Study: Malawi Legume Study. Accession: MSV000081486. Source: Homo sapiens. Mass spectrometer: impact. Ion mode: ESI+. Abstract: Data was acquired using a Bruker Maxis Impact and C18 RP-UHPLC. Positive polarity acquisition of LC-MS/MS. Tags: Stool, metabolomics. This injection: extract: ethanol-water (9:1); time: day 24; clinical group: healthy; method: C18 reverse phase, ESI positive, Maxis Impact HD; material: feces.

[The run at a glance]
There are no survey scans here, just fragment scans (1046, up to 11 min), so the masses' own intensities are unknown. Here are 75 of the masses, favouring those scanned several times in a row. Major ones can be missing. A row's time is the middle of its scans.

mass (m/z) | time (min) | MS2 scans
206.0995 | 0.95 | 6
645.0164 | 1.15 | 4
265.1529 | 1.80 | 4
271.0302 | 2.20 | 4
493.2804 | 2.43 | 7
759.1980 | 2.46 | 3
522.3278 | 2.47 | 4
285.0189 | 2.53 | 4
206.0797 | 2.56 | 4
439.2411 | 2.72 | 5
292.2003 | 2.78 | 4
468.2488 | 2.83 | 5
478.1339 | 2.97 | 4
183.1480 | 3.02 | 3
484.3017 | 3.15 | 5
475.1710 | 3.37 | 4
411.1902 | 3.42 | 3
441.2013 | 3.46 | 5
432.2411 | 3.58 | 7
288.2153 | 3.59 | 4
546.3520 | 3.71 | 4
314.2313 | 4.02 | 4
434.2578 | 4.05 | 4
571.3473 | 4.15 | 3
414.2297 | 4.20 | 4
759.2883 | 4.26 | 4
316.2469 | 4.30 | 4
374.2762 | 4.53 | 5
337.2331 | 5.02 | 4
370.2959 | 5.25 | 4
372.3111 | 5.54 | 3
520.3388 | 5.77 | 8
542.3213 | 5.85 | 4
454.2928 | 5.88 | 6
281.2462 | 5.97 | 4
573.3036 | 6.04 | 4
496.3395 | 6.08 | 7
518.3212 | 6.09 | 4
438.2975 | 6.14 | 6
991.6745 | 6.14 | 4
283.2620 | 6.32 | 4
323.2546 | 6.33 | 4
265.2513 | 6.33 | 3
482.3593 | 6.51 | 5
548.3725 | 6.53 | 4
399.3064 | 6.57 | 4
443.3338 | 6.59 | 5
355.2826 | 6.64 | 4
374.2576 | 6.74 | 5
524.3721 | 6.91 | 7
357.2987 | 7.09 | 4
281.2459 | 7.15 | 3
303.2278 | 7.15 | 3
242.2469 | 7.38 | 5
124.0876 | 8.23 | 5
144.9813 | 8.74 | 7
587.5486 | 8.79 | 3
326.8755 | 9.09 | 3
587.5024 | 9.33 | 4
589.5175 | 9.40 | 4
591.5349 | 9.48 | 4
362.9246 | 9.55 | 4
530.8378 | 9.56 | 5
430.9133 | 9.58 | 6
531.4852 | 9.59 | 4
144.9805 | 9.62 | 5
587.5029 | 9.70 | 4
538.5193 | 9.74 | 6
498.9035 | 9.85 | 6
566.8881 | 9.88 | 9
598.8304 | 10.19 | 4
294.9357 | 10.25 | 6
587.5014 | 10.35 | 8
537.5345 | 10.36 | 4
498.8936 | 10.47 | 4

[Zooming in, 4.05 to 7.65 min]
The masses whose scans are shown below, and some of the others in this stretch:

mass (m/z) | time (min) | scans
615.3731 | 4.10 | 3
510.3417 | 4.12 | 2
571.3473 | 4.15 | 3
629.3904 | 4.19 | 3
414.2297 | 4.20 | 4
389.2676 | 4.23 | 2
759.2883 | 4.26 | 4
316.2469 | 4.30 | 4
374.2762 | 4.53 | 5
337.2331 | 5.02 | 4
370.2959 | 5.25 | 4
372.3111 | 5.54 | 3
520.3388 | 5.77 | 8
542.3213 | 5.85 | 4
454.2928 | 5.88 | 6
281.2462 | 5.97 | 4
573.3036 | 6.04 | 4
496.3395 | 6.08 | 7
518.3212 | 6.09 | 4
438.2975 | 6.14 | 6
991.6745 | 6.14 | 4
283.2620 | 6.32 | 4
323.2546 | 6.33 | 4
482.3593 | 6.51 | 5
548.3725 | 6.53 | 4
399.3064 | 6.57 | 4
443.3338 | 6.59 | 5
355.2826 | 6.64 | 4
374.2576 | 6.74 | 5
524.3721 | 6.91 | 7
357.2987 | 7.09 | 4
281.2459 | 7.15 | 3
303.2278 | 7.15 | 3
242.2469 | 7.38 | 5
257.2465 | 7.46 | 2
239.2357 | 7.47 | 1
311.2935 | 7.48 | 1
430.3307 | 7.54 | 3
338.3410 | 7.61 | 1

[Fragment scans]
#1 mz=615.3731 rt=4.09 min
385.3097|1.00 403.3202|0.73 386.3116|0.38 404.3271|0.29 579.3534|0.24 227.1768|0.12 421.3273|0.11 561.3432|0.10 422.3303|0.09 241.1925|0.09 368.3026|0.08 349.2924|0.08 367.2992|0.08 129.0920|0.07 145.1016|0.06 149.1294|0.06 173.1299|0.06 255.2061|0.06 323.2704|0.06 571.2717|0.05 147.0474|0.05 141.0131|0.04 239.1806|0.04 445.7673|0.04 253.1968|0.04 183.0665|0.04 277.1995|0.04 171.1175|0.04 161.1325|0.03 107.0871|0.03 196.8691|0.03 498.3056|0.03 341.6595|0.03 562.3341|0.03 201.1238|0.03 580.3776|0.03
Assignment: C32H55O11+; most likely C32H54O11 as [M+H]+. No structure assigned. Class: Steroids and steroid derivatives. A better scan would help confirm this.
Fragment ions: 579.3534 = C32H51O9+ (2 H2O lost) | 561.3432 = C32H49O8+ (3 H2O lost) | 404.3271 = C26H44O3+• | 403.3202 = C26H43O3+ | 385.3097 = C26H41O2+ | 239.1806 = C18H23+ | 145.1016 = C11H13+ | 129.0920 = C7H13O2+

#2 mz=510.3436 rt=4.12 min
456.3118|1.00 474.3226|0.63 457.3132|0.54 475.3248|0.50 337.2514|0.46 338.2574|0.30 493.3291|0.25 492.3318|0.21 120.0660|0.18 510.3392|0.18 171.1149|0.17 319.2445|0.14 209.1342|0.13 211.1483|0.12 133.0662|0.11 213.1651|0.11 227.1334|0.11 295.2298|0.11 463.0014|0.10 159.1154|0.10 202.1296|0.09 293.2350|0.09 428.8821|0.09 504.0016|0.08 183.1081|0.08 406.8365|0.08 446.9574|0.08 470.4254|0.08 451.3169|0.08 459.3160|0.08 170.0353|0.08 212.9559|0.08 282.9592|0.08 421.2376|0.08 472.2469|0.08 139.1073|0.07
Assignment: Best ion formula, uncertain: C28H48NO7+. A better scan would help confirm this.
Candidates for C28H47NO7 [M+H]+, with the chance of each: 9% CC(CCC(=O)NC(CCO)C(=O)O)C1CCC2C3C(O)CC4CC(O)CCC4(C)C3CC(O)C12C (in silico) | 3% Thr-CA, CC(O)C(NC(=O)CCC(C)C1CCC2C3C(O)CC4CC(O)CCC4(C)C3CC(O)C12C)C(=O)O | 88% other
Fragment ions: 510.3392 = C28H48NO7+ (precursor) | 492.3318 = C28H46NO6+ (H2O lost) | 474.3226 = C28H44NO5+ (2 H2O lost) | 457.3132 = C25H45O7+ (C3H3N lost) | 456.3118 = C28H42NO4+ (3 H2O lost) | 213.1651 = C16H21+ | 211.1483 = C16H19+ | 120.0660 = C4H10NO3+

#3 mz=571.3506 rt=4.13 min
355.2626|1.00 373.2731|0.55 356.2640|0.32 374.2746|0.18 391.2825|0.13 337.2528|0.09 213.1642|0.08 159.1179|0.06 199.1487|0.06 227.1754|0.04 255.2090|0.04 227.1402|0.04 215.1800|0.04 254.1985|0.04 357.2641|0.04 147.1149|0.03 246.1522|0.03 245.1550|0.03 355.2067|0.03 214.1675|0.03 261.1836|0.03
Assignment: Composition C30H51O10+; not identified further. Some main peaks are unassigned, so the spectrum may be mixed.

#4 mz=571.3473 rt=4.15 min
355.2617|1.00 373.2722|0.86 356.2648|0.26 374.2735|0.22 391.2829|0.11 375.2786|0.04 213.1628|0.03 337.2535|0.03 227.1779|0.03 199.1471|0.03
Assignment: C30H51O10+; most likely C30H50O10 as [M+H]+. No structure assigned.

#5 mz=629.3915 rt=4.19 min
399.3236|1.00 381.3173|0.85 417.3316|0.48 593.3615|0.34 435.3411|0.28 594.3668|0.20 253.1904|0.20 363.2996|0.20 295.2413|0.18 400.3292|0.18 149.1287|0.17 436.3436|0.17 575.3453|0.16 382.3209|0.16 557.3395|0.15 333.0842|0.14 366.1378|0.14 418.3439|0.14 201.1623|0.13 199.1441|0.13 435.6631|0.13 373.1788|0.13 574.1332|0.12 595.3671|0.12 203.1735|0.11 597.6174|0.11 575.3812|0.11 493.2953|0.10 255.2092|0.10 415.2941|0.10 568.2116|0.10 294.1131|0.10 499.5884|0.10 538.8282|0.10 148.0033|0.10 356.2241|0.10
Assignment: Best ion formula, uncertain: C33H57O11+. A better scan would help confirm this.

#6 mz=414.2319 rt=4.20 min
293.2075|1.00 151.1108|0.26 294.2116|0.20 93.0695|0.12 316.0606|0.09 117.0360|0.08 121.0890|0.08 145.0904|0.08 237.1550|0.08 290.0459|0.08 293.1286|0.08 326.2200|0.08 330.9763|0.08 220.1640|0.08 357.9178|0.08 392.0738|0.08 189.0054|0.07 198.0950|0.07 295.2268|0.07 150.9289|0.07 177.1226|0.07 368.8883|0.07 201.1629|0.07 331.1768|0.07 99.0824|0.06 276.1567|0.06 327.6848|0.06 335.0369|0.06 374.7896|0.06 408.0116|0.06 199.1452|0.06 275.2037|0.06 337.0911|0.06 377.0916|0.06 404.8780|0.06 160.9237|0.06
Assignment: Best ion formula, uncertain: C21H36NO5S+. A better scan would help confirm this. Some main peaks are unassigned, so the spectrum may be mixed.

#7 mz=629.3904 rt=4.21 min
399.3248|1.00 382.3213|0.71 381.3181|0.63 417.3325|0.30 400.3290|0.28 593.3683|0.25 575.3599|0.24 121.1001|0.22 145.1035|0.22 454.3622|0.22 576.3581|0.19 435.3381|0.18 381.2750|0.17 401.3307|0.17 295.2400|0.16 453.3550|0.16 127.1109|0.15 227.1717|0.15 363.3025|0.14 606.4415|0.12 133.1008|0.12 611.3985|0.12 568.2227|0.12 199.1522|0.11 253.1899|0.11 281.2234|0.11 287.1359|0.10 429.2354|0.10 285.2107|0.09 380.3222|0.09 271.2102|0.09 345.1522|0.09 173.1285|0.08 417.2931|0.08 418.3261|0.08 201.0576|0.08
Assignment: Best ion formula, uncertain: C33H57O11+. A better scan would help confirm this.
Candidates for C33H56O11 [M+H]+, with the chance of each: 10% CC(CC(CC(C)(C)O)OC1OC(C(=O)O)C(O)C(O)C1O)C1CCC2C3C(O)CC4CC(O)CCC4(C)C3CC(O)C12C | 90% other
Fragment ions: 593.3683 = C33H53O9+ (2 H2O lost) | 575.3599 = C33H51O8+ (3 H2O lost) | 453.3550 = C27H49O5+ | 429.2354 = C18H37O11+ | 399.3248 = C27H43O2+ | 382.3213 = C27H42O+• | 345.1522 = C16H25O8+ | 295.2400 = C22H31+ | 287.1359 = C10H23O9+ | 133.1008 = C10H13+ | 127.1109 = C8H15O+ | 121.1001 = C9H13+

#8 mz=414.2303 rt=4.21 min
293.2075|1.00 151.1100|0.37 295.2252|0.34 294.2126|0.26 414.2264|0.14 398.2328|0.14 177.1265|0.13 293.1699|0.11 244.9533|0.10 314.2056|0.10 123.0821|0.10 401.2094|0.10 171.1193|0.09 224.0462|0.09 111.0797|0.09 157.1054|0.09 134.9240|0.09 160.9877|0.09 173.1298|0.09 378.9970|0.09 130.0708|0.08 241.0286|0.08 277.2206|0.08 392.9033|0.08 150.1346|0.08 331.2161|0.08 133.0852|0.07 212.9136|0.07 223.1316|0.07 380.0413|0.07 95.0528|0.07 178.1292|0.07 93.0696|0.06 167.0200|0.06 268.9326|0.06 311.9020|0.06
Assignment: Best ion formula, uncertain: C21H36NO5S+. A better scan would help confirm this. Some main peaks are unassigned, so the spectrum may be mixed.

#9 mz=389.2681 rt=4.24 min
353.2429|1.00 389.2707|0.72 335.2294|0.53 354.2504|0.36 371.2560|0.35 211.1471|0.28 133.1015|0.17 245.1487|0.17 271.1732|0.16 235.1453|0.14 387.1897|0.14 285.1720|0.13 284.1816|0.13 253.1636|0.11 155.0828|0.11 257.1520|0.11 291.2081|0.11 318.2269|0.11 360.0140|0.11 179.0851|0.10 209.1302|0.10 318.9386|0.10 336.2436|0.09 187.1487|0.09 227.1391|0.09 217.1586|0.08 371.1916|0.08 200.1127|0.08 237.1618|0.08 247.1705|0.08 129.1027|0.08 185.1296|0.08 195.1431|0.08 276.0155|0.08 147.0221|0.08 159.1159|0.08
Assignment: Best ion formula, uncertain: C24H37O4+.

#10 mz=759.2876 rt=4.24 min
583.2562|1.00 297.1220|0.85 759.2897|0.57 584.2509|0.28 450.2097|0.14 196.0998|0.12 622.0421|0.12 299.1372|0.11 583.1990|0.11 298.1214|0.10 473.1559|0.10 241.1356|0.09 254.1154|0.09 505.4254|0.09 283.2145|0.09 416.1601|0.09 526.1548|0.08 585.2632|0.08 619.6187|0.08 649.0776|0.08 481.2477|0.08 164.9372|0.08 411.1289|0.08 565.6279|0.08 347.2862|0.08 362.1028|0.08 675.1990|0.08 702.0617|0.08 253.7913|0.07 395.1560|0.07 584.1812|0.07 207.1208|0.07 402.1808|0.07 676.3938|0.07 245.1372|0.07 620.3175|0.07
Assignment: C39H43N4O12+; most likely C39H42N4O12 as [M+H]+. No structure assigned. Class: Tetrapyrroles and derivatives. A better scan would help confirm this.
Fragment ions: 759.2897 = C39H43N4O12+ (precursor) | 583.2562 = C33H35N4O6+ | 473.1559 = C23H25N2O9+ | 416.1601 = C24H22N3O4+ | 402.1808 = C24H24N3O3+ | 297.1220 = C17H17N2O3+ | 196.0998 = C13H12N2+•

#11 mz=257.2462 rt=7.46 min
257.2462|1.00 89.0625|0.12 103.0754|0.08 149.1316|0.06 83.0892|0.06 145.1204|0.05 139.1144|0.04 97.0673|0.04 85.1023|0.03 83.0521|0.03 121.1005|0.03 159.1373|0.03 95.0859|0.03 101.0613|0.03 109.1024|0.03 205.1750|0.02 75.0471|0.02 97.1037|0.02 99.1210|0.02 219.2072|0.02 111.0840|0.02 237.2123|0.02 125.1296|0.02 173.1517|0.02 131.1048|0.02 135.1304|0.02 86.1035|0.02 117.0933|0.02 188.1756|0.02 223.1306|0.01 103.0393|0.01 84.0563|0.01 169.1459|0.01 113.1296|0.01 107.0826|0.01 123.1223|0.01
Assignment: Composition C16H33O2+; not identified further.

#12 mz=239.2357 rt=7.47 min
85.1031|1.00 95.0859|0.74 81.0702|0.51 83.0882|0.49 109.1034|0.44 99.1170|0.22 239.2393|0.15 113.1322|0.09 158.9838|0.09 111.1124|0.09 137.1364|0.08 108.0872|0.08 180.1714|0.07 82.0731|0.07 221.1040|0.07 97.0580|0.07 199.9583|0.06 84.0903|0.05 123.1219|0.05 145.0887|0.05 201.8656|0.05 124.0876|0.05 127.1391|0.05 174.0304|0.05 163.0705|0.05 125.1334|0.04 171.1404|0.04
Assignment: Best ion formula, uncertain: C16H31O+. Some main peaks are unassigned, so the spectrum may be mixed.

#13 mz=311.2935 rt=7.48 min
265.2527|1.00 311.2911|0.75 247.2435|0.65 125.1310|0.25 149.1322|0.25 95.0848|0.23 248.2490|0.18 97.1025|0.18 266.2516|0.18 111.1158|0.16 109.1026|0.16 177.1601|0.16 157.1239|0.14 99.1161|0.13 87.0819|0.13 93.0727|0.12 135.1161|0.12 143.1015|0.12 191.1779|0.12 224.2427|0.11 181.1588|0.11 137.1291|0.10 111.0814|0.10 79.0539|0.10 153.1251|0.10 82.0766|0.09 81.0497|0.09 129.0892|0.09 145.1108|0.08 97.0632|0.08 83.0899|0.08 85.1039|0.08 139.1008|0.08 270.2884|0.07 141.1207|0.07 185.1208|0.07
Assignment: Mass differences fit C2H6O to 265.2527. Formula candidates: C20H39O2+ 0.78. Top candidate: [M+H]+ of C20H38O2. Assuming C20H39O2+: assigned product ions: 265.2527 C18H33O+, 247.2435 C18H31+, 181.1588 C12H21O+, 149.1322 C11H17+, 135.1161 C10H15+, 111.1158 C8H15+, 111.0814 C7H11O+, 99.1161 C7H15+, 95.0848 C7H11+, 79.0539 C6H7+. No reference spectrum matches.

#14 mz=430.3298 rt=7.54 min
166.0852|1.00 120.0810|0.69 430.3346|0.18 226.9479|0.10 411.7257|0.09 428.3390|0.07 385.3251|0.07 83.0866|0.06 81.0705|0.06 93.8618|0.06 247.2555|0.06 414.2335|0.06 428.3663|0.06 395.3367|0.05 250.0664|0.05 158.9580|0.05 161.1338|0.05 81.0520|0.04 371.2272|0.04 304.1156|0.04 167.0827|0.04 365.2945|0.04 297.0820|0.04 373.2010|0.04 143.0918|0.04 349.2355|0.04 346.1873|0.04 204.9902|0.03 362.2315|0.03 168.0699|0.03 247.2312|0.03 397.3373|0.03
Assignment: Composition C27H44NO3+; not identified further. A better scan would help confirm this.
Fragment ions: 430.3346 = C27H44NO3+ (precursor) | 166.0852 = C9H12NO2+ | 120.0810 = C8H10N+ | 83.0866 = C6H11+ | 81.0705 = C6H9+

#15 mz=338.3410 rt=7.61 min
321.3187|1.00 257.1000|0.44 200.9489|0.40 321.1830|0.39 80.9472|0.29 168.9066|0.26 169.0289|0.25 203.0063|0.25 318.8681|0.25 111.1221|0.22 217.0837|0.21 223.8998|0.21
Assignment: Best ion formula, uncertain: C22H44NO+.

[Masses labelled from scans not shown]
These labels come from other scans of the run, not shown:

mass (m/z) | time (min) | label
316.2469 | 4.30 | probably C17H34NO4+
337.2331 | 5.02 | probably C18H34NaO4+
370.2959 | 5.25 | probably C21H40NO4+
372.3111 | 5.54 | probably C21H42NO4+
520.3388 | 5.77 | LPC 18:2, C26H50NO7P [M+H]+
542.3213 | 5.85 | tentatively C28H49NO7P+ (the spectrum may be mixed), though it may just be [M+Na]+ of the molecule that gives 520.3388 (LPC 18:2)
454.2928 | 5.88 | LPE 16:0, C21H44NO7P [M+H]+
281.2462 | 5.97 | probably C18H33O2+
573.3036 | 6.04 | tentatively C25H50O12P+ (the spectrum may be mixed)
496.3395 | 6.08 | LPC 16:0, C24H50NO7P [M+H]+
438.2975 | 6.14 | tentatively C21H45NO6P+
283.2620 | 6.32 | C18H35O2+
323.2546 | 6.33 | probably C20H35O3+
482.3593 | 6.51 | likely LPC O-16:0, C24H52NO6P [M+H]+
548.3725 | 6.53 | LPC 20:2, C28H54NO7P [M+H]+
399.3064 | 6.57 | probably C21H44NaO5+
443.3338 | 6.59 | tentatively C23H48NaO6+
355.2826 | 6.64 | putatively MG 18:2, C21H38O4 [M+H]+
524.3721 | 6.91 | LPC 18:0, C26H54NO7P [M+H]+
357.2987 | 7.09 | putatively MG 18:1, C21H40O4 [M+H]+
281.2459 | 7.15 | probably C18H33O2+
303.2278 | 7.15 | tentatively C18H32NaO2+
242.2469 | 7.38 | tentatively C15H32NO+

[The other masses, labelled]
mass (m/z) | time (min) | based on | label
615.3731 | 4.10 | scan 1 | probably C32H54O11 [M+H]+
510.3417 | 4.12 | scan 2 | tentatively C28H48NO7+
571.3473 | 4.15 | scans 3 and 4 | probably C30H50O10 [M+H]+
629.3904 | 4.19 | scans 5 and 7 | tentatively C33H57O11+
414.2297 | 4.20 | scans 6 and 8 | tentatively C21H36NO5S+ (the spectrum may be mixed)
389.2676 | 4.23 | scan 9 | tentatively C24H37O4+
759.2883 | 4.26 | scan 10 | probably C39H42N4O12 [M+H]+
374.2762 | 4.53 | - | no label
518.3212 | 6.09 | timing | probably [M+Na]+ of the molecule that gives 496.3395 (LPC 16:0)
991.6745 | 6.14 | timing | probably [2M+H]+ of the molecule that gives 496.3395 (LPC 16:0)
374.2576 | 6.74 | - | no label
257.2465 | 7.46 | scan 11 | probably C16H33O2+
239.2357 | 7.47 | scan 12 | tentatively C16H31O+ (the spectrum may be mixed)
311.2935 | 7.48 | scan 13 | no label
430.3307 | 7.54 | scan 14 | probably C27H44NO3+
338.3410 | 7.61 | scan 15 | tentatively C22H44NO+

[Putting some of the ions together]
- At 6.08 min, 3 masses probably come from one molecule, LPC 16:0 (C24H50NO7P): 496.3395 [M+H]+, 518.3212 [M+Na]+ and 991.6745 [2M+H]+.